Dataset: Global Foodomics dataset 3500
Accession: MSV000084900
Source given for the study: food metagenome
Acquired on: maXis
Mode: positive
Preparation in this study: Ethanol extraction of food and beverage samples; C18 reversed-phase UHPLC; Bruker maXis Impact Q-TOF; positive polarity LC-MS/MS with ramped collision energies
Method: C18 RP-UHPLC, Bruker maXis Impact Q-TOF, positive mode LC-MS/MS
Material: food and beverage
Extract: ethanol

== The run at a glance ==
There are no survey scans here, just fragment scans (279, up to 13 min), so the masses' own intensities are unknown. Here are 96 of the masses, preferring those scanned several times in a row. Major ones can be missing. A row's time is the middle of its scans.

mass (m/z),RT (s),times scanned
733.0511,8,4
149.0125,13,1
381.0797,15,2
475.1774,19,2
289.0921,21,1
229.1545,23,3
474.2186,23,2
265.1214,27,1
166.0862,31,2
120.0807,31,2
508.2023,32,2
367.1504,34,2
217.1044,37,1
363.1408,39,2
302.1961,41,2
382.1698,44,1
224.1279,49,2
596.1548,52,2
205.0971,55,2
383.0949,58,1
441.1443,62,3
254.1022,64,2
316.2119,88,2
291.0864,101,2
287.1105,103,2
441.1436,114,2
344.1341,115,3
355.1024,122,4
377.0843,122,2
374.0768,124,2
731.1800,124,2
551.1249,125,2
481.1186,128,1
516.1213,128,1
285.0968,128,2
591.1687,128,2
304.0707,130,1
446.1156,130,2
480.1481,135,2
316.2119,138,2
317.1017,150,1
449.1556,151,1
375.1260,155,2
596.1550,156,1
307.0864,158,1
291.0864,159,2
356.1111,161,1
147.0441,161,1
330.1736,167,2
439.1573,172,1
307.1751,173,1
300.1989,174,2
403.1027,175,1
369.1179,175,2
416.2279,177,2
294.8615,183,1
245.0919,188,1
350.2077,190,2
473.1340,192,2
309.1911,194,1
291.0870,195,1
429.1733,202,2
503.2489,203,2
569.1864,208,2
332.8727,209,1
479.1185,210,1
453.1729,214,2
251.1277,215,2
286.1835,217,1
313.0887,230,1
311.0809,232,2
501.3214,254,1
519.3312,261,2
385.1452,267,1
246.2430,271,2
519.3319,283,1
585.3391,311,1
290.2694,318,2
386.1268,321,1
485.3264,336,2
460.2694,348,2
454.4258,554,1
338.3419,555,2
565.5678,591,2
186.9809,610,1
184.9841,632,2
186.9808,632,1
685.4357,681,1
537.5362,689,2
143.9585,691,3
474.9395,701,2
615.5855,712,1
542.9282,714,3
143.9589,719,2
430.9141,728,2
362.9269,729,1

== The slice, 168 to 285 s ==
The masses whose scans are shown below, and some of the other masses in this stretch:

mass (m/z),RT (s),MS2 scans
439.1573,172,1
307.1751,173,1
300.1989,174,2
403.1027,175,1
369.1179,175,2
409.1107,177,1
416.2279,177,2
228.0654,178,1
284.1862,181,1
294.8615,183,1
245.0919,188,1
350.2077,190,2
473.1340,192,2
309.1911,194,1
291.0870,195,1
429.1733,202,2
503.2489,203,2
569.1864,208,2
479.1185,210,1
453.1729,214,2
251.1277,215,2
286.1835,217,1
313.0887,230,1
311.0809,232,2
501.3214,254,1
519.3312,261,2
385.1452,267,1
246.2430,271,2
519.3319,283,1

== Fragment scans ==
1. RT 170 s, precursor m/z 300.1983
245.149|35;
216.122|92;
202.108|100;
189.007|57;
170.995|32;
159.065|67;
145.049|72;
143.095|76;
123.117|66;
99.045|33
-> Not annotated.

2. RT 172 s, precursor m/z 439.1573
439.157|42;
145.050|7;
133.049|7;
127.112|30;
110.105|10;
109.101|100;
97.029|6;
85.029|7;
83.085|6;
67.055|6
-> Best ion formula, uncertain: C19H28NaO10+. This ion alone may not settle the call. Estimated probability 0.80.
Peak formulas, by exact mass: 67.055: C5H7+ | 83.085: C6H11+ | 97.029: C5H5O2+ | 109.101: C8H13+ | 127.112: C8H15O+ | 133.049: C5H9O4+ | 145.050: C6H9O4+ | 439.157: C19H28NaO10+ precursor

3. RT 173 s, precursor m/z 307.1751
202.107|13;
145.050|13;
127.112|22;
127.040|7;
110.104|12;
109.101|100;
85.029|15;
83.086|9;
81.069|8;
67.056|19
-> The ion is C14H27O7+. Estimated probability 1.00.
Peak formulas, by exact mass: 81.069: C6H9+ | 83.086: C6H11+ | 85.029: C4H5O2+ | 109.101: C8H13+ (loss of C6H14O7) | 127.040: C6H7O3+ | 127.112: C8H15O+ (loss of C6H12O6) | 145.050: C6H9O4+ (loss of C8H18O3)

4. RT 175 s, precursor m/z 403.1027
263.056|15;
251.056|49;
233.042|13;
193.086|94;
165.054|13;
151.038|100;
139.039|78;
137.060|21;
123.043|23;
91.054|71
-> Ion C20H19O9+, likely [M+H]+ of C20H18O9; structure open. Estimated probability 0.88.
Possible structures for C20H18O9 [M+H]+ (probability): O=C1COC(Cc2c(O)cc(O)c3c2OC(c2ccc(O)c(O)c2)C(O)C3)=C1O: 0.43 | O=C1COC(Cc2c(O)cc3c(c2O)CC(O)C(c2ccc(O)c(O)c2)O3)=C1O: 0.18 | something else: 0.39
Peak formulas, by exact mass: 91.054: C7H7+ | 123.043: C7H7O2+ | 137.060: C8H9O2+ | 139.039: C7H7O3+ | 151.038: C8H7O3+ | 165.054: C9H9O3+ | 193.086: C11H13O3+

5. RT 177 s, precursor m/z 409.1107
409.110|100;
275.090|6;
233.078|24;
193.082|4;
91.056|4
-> Ion C17H22NaO10+, likely [M+Na]+ of C17H22O10; structure open. Estimated probability 0.96.
Peak formulas, by exact mass: 233.078: C11H14NaO4+ (loss of C6H8O6) | 409.110: C17H22NaO10+ precursor

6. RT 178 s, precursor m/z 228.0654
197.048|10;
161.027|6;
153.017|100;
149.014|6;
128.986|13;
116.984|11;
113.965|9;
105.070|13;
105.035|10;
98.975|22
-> Best ion formula, uncertain: C13H10NO3+. This ion alone may not settle the call. Some main peaks are unassigned, so the spectrum may be mixed.

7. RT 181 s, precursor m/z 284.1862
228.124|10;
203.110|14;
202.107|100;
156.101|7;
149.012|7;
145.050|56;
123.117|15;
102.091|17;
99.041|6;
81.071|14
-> Losses from the precursor: C4H8 to 228.124. By mass alone: 102.091 C5H12NO+.

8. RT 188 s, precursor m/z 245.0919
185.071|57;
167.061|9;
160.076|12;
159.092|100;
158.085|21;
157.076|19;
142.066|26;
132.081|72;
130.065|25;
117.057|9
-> The ion is C13H13N2O3+. Estimated probability 0.99. Class: Indoles and derivatives.
Peak formulas, by exact mass: 130.065: C9H8N+ (loss of C4H5NO3) | 132.081: C9H10N+ (loss of C4H3NO3) | 142.066: C10H8N+ (loss of C3H5NO3) | 157.076: C10H9N2+ (loss of C3H4O3) | 158.085: C10H10N2+• | 159.092: C10H11N2+ (loss of C3H2O3) | 160.076: C10H10NO+ (loss of C3H3NO2) | 185.071: C11H9N2O+ (loss of C2H4O2)

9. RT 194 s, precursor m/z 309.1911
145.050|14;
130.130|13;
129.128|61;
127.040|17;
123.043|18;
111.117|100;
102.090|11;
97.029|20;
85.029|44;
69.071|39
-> Ion C14H29O7+, likely [M+H]+ of C14H28O7; structure open. Estimated probability 0.96. Class: Fatty Acyls.
Peak formulas, by exact mass: 85.029: C4H5O2+ | 97.029: C5H5O2+ | 111.117: C8H15+ (loss of C6H14O7) | 123.043: C7H7O2+ | 129.128: C8H17O+ (loss of C6H12O6) | 145.050: C6H9O4+

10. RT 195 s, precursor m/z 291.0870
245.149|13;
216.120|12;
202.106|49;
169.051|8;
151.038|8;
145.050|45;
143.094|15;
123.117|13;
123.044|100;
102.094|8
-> Ion C15H15O6+, likely [M+H]+ of C15H14O6; structure open. Estimated probability 0.98.
Possible structures for C15H14O6 [M+H]+ (probability): 3-Hydroxyphloretin, O=C(CCc1ccc(O)c(O)c1)c1c(O)cc(O)cc1O: 0.11 | something else: 0.89
Peak formulas, by exact mass: 123.044: C7H7O2+ (loss of C8H8O4) | 145.050: C6H9O4+ (loss of C9H6O2) | 151.038: C8H7O3+ (loss of C7H8O3)

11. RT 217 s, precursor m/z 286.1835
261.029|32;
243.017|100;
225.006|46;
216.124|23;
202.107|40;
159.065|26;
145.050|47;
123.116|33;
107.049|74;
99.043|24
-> By mass alone: 123.116 C9H15+.

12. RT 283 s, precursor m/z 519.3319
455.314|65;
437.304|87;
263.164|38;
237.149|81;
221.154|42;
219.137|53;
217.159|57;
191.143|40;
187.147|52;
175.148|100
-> Ion C30H47O7+, likely [M+H]+ of C30H46O7; structure open. Estimated probability 0.98.
Peak formulas, by exact mass: 175.148: C13H19+ | 187.147: C14H19+ | 191.143: C13H19O+ | 217.159: C15H21O+ | 221.154: C14H21O2+ | 237.149: C14H21O3+ | 263.164: C16H23O3+ | 437.304: C29H41O3+ | 455.314: C29H43O4+ (loss of CH2O2 + H2O)

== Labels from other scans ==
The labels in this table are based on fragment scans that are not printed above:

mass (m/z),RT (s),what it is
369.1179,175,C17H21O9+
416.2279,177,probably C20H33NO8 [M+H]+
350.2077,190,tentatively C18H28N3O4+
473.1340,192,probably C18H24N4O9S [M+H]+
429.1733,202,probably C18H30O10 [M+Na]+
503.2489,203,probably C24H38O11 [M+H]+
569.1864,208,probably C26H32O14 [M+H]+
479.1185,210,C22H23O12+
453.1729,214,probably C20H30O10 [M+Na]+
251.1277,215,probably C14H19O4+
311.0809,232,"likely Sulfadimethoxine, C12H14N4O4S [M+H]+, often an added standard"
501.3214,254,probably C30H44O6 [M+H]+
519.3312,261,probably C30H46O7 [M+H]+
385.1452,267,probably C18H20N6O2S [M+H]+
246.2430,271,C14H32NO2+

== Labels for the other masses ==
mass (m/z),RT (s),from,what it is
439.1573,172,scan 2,tentatively C19H28NaO10+
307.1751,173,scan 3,C14H27O7+
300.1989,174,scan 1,no label
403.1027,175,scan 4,probably C20H18O9 [M+H]+
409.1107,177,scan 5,probably C17H22O10 [M+Na]+
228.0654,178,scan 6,tentatively C13H10NO3+ (the spectrum may be mixed)
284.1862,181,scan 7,no label
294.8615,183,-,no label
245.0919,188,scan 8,C13H13N2O3+
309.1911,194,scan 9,probably C14H28O7 [M+H]+
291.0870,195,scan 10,probably C15H14O6 [M+H]+
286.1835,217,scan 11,no label
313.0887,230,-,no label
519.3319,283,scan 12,probably C30H46O7 [M+H]+